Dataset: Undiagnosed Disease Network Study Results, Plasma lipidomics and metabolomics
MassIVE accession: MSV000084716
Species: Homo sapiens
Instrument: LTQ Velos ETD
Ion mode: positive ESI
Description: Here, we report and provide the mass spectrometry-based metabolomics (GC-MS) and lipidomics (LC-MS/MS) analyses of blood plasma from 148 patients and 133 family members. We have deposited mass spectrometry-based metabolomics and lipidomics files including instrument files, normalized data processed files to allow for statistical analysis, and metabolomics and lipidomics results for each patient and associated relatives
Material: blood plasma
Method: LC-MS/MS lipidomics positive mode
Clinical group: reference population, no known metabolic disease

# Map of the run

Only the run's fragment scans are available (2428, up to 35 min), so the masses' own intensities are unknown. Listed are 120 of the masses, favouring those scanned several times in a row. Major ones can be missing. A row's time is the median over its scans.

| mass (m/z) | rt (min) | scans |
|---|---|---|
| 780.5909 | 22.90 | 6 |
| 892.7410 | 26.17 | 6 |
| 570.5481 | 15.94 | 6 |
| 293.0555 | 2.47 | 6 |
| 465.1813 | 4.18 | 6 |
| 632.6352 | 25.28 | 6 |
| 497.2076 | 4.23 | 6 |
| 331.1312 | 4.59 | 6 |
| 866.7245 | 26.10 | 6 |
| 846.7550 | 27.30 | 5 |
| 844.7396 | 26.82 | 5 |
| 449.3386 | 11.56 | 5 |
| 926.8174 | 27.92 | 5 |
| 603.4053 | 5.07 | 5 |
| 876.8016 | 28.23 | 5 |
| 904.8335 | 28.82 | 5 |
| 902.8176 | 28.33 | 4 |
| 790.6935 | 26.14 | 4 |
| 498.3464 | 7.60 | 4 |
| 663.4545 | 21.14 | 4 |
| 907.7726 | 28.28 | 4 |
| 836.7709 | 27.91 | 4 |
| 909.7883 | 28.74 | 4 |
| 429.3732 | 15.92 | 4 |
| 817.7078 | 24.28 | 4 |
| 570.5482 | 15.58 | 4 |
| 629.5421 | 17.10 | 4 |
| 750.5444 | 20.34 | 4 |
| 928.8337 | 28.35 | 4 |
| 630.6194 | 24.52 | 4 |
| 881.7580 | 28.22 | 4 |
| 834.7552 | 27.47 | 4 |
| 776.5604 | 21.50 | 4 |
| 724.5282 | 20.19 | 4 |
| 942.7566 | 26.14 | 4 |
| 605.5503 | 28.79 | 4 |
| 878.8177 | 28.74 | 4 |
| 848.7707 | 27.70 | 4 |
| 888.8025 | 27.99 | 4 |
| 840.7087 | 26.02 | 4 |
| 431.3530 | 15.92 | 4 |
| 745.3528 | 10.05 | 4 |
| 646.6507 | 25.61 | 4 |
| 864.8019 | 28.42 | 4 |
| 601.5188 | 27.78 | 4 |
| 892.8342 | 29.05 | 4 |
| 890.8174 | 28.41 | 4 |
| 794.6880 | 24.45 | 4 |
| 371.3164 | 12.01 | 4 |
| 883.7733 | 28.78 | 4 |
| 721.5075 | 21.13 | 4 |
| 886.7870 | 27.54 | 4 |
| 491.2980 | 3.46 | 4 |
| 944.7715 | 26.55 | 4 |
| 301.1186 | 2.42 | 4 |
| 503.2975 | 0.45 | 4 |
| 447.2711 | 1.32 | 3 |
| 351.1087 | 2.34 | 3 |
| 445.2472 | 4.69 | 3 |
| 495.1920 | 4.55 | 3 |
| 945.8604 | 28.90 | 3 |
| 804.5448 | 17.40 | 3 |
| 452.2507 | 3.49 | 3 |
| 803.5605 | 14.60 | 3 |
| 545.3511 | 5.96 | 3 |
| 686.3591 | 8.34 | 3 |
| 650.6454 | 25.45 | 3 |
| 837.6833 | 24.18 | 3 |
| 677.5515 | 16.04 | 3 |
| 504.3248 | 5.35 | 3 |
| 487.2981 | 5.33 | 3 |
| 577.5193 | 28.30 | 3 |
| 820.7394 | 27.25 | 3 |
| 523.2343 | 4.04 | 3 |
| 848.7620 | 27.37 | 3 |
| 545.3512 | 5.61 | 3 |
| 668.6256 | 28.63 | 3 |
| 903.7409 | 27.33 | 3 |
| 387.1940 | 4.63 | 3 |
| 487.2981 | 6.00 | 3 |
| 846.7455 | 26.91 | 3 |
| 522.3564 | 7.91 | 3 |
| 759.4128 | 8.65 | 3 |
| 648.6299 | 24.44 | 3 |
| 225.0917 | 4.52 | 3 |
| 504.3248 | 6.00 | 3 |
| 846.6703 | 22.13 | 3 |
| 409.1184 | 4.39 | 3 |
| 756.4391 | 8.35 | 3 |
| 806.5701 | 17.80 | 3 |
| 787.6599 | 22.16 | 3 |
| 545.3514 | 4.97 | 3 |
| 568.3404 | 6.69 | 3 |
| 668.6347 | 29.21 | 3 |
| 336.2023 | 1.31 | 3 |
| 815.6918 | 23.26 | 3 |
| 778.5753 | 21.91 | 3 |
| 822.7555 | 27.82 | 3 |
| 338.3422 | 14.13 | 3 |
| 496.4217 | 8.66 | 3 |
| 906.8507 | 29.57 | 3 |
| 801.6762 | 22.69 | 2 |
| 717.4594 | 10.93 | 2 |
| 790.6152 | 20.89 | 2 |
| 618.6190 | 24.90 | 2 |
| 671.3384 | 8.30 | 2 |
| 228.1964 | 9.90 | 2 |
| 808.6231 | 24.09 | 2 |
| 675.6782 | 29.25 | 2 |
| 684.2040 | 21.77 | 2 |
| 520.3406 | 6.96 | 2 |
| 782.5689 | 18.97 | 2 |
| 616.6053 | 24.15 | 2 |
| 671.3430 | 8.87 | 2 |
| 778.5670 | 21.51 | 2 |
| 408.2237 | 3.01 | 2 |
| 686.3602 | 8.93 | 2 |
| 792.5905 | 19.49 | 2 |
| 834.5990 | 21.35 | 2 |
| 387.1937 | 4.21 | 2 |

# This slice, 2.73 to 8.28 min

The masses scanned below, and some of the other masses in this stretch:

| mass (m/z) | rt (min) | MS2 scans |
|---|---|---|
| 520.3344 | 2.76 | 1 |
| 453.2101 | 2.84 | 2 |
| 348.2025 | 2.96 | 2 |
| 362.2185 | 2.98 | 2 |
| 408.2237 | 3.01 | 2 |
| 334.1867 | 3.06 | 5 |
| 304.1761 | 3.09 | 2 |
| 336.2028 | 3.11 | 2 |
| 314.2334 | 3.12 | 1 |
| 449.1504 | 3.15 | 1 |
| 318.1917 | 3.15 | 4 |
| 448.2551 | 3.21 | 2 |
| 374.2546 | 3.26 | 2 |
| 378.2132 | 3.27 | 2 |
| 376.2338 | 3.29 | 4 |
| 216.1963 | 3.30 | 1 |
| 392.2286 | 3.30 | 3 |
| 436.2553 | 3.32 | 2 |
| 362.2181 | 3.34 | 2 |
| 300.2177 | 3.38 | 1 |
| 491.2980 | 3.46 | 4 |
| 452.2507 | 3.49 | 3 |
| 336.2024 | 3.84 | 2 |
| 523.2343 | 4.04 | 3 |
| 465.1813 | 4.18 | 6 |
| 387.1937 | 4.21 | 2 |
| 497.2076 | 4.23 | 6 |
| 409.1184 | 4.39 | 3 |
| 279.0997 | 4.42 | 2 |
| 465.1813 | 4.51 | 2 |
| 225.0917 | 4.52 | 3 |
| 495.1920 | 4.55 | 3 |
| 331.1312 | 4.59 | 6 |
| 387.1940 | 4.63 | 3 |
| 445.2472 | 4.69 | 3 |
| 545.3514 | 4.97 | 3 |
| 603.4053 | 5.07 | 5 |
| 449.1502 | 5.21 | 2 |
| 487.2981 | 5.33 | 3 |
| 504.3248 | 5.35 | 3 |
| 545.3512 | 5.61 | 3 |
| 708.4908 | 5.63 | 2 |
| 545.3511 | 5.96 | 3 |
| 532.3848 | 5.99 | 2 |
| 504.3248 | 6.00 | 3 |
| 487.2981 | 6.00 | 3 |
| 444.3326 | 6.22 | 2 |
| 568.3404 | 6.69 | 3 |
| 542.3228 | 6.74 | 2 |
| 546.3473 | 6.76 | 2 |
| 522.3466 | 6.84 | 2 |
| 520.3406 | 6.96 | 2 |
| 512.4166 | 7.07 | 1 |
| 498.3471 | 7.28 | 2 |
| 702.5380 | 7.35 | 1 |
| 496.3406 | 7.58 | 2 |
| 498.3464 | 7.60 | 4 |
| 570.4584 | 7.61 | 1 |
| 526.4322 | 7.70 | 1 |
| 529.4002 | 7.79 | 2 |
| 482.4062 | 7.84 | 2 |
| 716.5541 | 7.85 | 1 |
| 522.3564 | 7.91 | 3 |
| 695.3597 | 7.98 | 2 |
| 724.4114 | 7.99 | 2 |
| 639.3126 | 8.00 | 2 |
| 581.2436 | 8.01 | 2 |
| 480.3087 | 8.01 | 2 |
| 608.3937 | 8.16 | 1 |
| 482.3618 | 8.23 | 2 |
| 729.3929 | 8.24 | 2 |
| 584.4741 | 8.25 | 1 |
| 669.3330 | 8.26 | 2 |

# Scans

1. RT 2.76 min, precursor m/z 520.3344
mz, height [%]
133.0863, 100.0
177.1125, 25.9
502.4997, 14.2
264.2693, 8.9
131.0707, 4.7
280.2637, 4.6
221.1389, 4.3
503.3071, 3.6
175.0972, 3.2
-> [M+NH4]+ of C22H46O12, probably undecaethylene glycol, OCCOCCOCCOCCOCCOCCOCCOCCOCCOCCOCCO. (p = 0.85). Class: Organooxygen compounds.
Possible structures for C22H46O12 [M+NH4]+ (probability): 85% undecaethylene glycol, OCCOCCOCCOCCOCCOCCOCCOCCOCCOCCOCCO; 15% something else

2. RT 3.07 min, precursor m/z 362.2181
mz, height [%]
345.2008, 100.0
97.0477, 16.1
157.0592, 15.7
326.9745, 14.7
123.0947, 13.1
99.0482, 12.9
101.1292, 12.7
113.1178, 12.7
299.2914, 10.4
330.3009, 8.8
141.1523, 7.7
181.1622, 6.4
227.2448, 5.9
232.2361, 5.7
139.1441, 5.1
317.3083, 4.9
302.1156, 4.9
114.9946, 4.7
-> The ion is C17H32NO7+. A better scan would help confirm this. Some main peaks are unassigned, so the spectrum may be mixed.

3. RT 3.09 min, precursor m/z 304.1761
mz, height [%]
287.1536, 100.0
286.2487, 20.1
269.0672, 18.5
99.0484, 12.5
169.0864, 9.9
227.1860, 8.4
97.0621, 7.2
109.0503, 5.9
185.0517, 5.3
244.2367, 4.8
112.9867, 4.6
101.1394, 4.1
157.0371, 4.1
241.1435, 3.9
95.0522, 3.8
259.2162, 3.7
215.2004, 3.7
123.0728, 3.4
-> Best ion formula, uncertain: C14H26NO6+. A better scan would help confirm this.

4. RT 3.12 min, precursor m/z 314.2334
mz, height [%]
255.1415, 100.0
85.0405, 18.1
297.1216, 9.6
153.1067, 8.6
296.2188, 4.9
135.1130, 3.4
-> Best ion formula, uncertain: C17H32NO4+. A better scan would help confirm this. Some main peaks are unassigned, so the spectrum may be mixed.

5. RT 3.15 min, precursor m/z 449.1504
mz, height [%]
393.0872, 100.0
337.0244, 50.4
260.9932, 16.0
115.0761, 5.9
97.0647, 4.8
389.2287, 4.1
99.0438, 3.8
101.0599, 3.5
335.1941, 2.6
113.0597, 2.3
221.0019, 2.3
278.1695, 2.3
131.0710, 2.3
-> Mass differences fit C4H8 to 393.0872. Low-mass fragments fit 115.0761 C6H11O2+. Candidate ion formulas, none certain: C20H25N4O6S+, score 0.13.

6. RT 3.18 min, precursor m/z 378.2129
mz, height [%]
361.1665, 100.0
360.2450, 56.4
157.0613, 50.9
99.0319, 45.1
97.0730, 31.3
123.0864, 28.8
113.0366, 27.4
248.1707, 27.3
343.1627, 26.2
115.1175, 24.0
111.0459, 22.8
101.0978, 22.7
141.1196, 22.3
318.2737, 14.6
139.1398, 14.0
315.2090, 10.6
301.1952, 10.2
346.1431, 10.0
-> Best ion formula, uncertain: C17H32NO8+. A better scan would help confirm this. Some main peaks are unassigned, so the spectrum may be mixed.

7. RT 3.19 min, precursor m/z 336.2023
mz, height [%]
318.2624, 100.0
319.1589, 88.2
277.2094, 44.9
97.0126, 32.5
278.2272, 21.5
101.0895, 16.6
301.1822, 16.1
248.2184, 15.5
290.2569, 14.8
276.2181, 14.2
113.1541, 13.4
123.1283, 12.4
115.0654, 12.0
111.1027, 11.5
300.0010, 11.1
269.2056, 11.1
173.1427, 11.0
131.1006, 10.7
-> Best ion formula, uncertain: C15H30NO7+. Another ion of the same compound would help confirm this. Some main peaks are unassigned, so the spectrum may be mixed.

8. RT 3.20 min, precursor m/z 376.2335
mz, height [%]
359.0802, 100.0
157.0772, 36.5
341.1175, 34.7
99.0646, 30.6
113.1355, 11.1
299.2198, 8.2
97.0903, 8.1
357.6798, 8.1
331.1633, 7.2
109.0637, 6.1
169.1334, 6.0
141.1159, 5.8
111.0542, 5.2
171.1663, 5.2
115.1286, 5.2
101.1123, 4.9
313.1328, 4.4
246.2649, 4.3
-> The ion is C18H34NO7+. A better scan would help confirm this. Some main peaks are unassigned, so the spectrum may be mixed.

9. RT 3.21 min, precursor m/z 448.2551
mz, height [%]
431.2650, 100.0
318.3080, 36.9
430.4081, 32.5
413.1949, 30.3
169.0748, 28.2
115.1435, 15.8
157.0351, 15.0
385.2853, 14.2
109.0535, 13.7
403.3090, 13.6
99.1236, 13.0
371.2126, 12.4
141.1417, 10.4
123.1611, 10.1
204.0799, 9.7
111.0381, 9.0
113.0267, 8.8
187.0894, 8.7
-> Best ion formula, uncertain: C21H38NO9+. A better scan would help confirm this. Some main peaks are unassigned, so the spectrum may be mixed.

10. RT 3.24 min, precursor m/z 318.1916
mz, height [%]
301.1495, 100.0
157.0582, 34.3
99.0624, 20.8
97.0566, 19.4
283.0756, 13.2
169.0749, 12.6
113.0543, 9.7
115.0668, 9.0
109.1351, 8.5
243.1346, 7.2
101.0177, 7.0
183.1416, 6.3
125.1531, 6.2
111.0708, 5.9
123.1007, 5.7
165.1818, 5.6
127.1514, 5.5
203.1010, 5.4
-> The ion is C15H28NO6+. A better scan would help confirm this.

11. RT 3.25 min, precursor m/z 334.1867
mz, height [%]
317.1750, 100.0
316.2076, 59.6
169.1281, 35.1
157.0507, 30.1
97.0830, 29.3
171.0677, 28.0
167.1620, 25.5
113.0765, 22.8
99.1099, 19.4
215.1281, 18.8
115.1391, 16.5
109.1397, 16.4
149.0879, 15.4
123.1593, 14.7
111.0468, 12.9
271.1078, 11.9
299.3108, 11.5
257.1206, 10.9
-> The ion is C15H28NO7+. A better scan would help confirm this. Some main peaks are unassigned, so the spectrum may be mixed.

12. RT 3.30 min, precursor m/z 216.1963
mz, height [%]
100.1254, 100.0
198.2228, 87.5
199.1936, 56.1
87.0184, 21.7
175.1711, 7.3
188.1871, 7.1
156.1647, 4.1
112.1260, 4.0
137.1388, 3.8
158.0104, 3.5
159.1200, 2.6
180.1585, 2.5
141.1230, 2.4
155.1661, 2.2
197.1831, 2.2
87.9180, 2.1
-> Best ion formula, uncertain: C12H26NO2+. A better scan would help confirm this. (p = 0.88)

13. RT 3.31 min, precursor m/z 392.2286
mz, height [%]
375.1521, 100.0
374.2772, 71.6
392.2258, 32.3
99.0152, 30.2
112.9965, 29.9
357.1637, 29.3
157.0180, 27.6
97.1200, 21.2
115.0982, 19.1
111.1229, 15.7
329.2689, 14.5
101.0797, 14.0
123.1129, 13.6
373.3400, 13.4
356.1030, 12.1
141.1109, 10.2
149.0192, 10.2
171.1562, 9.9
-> Low-mass fragments fit 115.0982 C4H11N4+.

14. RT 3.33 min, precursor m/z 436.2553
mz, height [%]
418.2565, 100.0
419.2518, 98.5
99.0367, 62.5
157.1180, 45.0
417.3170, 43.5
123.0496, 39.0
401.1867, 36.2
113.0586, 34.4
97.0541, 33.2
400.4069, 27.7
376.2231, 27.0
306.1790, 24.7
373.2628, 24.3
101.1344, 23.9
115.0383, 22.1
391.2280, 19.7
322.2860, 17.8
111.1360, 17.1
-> Best ion formula, uncertain: C20H38NO9+. A better scan would help confirm this. Some main peaks are unassigned, so the spectrum may be mixed.

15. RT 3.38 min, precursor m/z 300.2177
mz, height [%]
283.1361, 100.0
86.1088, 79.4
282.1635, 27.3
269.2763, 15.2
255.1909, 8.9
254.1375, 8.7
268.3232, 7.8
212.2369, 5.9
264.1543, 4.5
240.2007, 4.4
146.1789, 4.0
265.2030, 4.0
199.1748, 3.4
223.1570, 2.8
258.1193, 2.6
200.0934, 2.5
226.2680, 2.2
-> Best ion formula, uncertain: C16H30NO4+. A better scan would help confirm this.

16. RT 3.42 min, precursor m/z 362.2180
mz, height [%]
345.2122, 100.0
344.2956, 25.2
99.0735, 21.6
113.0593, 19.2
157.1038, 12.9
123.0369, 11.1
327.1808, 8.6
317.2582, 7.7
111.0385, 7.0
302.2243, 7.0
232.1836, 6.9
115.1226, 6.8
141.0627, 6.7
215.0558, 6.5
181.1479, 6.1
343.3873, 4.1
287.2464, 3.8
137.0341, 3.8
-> The ion is C17H32NO7+. A better scan would help confirm this.

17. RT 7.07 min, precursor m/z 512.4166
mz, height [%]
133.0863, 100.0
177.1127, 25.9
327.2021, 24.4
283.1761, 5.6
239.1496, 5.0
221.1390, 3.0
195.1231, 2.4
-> Ion C26H58NO8+, likely [M+NH4]+ of C26H54O8; structure open. (p = 0.96). Class: Organooxygen compounds.
Possible structures for C26H54O8 [M+NH4]+ (probability): 38% Dodecylheptaglycol, CCCCCCCCCCCCOCCOCCOCCOCCOCCOCCOCCO; 4% CCCCCCCCCCC(C)OCCOCCOCCOCCOCCOCCOCCO (in silico); 4% CCCCCCCC(CCCC)OCCOCCOCCOCCOCCOCCOCCO; 54% something else

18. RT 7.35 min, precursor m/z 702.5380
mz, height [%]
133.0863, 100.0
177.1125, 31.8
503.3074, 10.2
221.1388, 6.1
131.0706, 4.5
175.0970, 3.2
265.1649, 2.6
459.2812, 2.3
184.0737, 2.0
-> Ion C35H76NO12+, likely [M+NH4]+ of C35H72O12; structure open. (p = 0.96). Class: Organooxygen compounds.
Possible structures for C35H72O12 [M+NH4]+ (probability): 26% CCCCCCCCCCCCCOCCOCCOCCOCCOCCOCCOCCOCCOCCOCCOCCO; 11% CC(C)CCCCCCCCCCOCCOCCOCCOCCOCCOCCOCCOCCOCCOCCOCCO; 63% something else

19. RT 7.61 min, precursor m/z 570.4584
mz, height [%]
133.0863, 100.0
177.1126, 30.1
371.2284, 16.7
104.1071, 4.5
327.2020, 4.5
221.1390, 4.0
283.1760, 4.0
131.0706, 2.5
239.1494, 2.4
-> Ion C29H64NO9+, likely [M+NH4]+ of C29H60O9; structure open. (p = 0.92). Class: Organooxygen compounds.
Possible structures for C29H60O9 [M+NH4]+ (probability): 27% CCCCCCCCCCCC(C)OCCOCCOCCOCCOCCOCCOCCOCCO; 18% CCCCCCCCCCCCCOCCOCCOCCOCCOCCOCCOCCOCCO; 55% something else

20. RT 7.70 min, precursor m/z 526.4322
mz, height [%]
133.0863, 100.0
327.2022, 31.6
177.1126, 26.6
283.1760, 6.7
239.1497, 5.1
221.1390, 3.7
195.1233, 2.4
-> Ion C27H60NO8+, likely [M+NH4]+ of C27H56O8; structure open. (p = 0.98). Class: Organooxygen compounds.
Possible structures for C27H56O8 [M+NH4]+ (probability): 17% CCCCCCCCCCCCCOCCOCCOCCOCCOCCOCCOCCO; 9% CCCCCCCCCCCC(C)OCCOCCOCCOCCOCCOCCOCCO (in silico); 74% something else

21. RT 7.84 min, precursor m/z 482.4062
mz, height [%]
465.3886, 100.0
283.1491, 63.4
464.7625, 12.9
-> The ion is C25H56NO7+. A better scan would help confirm this. Some main peaks are unassigned, so the spectrum may be mixed.

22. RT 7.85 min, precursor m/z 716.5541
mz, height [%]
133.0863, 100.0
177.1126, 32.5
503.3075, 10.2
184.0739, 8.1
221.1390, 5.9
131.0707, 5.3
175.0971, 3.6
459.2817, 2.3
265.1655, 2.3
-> Tentatively CCCCCCCCCCCCCCOCCOCCOCCOCCOCCOCCOCCOCCOCCOCCOCCO or a related isomer (C36H74O12, [M+NH4]+). (p = 0.50) Class: Organooxygen compounds.

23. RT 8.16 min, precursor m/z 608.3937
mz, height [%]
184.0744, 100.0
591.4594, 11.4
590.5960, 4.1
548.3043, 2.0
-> Best ion formula, uncertain: C30H59NO9P+. (p = 0.72) Class: Glycerophospholipids.

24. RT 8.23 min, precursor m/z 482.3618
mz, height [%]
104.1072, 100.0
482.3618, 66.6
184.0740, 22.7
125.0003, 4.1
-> Likely the lipid LPC O-16:0 (C24H52NO6P, [M+H]+). (p = 0.84)

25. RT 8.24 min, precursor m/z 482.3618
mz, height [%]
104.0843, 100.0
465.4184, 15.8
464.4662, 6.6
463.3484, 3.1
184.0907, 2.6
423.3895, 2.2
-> The ion is C24H53NO6P+. (p = 0.97) Class: Glycerophospholipids. A better scan would help confirm this.

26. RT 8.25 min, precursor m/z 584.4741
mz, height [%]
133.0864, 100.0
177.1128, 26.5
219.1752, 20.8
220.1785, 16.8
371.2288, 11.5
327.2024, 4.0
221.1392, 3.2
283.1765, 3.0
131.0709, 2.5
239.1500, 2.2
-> Ion C30H66NO9+, likely [M+NH4]+ of C30H62O9; structure open. (p = 0.83). Class: Organooxygen compounds.
Possible structures for C30H62O9 [M+NH4]+ (probability): 50% CCCCCCCCCCCCCCOCCOCCOCCOCCOCCOCCOCCOCCO; 50% something else

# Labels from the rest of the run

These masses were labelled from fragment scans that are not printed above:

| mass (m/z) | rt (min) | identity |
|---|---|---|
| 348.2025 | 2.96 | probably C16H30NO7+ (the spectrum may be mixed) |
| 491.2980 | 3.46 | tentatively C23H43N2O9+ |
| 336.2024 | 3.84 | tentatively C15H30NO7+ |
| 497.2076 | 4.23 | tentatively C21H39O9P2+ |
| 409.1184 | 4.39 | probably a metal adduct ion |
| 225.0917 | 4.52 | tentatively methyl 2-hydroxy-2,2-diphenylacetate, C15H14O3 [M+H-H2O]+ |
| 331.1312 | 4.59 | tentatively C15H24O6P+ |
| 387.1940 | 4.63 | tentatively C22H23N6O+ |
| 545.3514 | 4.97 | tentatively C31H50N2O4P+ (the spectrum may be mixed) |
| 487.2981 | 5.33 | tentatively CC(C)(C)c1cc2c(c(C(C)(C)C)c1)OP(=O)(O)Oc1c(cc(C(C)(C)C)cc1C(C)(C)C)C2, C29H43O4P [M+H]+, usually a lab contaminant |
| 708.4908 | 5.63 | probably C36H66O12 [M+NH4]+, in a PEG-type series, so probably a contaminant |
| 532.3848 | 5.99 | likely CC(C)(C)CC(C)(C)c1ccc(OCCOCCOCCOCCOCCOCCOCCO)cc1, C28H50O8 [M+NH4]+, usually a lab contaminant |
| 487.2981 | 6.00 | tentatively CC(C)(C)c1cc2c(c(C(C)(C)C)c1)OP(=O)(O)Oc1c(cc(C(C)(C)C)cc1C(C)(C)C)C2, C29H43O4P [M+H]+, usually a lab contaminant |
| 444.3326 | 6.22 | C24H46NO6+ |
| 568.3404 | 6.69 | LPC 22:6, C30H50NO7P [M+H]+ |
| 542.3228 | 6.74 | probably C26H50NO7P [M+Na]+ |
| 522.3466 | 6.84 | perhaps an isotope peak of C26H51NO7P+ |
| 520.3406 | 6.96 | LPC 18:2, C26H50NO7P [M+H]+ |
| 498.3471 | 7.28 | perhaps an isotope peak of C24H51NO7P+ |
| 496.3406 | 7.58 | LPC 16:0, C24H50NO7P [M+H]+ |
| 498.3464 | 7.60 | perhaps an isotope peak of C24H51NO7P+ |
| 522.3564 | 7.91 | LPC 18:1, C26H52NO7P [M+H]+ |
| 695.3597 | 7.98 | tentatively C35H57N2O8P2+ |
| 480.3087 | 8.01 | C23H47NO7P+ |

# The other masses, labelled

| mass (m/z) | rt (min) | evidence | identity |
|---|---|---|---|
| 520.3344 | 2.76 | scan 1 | likely undecaethylene glycol, C22H46O12 [M+NH4]+, usually a lab contaminant |
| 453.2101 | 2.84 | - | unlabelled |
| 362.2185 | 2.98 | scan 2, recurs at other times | probably C17H32NO7+ (the spectrum may be mixed) (perhaps background, or a peak's tail) |
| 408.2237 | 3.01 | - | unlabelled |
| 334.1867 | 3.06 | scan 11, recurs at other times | probably C15H28NO7+ (the spectrum may be mixed) (perhaps background, or a peak's tail) |
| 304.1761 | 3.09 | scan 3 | tentatively C14H26NO6+ |
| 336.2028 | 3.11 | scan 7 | tentatively C15H30NO7+ (the spectrum may be mixed) |
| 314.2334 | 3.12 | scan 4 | tentatively C17H32NO4+ (the spectrum may be mixed) |
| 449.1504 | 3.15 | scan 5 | unlabelled |
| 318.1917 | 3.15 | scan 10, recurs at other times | probably C15H28NO6+ (perhaps background, or a peak's tail) |
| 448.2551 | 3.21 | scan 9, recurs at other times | tentatively C21H38NO9+ (the spectrum may be mixed) (perhaps background, or a peak's tail) |
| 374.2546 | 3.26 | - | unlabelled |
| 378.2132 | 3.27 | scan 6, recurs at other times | tentatively C17H32NO8+ (the spectrum may be mixed) (perhaps background, or a peak's tail) |
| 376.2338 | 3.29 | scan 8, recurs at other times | probably C18H34NO7+ (the spectrum may be mixed) (perhaps background, or a peak's tail) |
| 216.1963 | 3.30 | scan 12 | tentatively C12H26NO2+ |
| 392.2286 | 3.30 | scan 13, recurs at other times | unlabelled (perhaps background, or a peak's tail) |
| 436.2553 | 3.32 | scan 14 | tentatively C20H38NO9+ (the spectrum may be mixed) |
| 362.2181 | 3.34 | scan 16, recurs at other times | probably C17H32NO7+ (perhaps background, or a peak's tail) |
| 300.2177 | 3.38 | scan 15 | tentatively C16H30NO4+ |
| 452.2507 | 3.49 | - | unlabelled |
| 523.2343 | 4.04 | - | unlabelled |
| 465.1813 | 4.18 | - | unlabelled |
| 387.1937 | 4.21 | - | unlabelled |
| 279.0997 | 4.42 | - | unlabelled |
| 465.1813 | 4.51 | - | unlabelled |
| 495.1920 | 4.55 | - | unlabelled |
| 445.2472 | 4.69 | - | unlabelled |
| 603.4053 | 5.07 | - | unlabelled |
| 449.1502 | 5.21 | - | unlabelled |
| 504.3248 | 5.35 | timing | probably [M+NH4]+ of the molecule that gives 487.2981 (C29H43O4P), usually a lab contaminant |
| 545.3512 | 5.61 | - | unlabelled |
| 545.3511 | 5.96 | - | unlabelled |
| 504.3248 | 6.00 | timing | probably [M+NH4]+ of the molecule that gives 487.2981 (C29H43O4P), usually a lab contaminant |
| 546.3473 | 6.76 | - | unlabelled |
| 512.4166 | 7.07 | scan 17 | probably C26H54O8 [M+NH4]+ |
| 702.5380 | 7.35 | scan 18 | probably C35H72O12 [M+NH4]+ |
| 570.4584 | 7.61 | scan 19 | probably C29H60O9 [M+NH4]+ |
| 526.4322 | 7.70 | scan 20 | probably C27H56O8 [M+NH4]+ |
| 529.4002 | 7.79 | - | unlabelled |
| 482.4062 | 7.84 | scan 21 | probably C25H56NO7+ (the spectrum may be mixed) |
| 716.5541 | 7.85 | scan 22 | tentatively CCCCCCCCCCCCCCOCCOCCOCCOCCOCCOCCOCCOCCOCCOCCOCCO or an isomer, C36H74O12 [M+NH4]+, usually a lab contaminant |
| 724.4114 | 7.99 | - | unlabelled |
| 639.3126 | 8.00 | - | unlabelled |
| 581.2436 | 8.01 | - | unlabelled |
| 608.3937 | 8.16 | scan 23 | tentatively C30H59NO9P+ |
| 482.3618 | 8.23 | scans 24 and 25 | likely LPC O-16:0, C24H52NO6P [M+H]+ |
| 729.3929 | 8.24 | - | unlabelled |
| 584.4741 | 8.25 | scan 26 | probably C30H62O9 [M+NH4]+ |
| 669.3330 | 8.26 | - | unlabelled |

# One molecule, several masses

- At 5.33 min, 2 masses probably come from one molecule, tentatively CC(C)(C)c1cc2c(c(C(C)(C)C)c1)OP(=O)(O)Oc1c(cc(C(C)(C)C)cc1C(C)(C)C)C2 (C29H43O4P), usually a lab contaminant: 487.2981 [M+H]+ and 504.3248 [M+NH4]+.
- At 6.00 min, 2 masses probably come from one molecule, tentatively CC(C)(C)c1cc2c(c(C(C)(C)C)c1)OP(=O)(O)Oc1c(cc(C(C)(C)C)cc1C(C)(C)C)C2 (C29H43O4P), usually a lab contaminant: 487.2981 [M+H]+ and 504.3248 [M+NH4]+.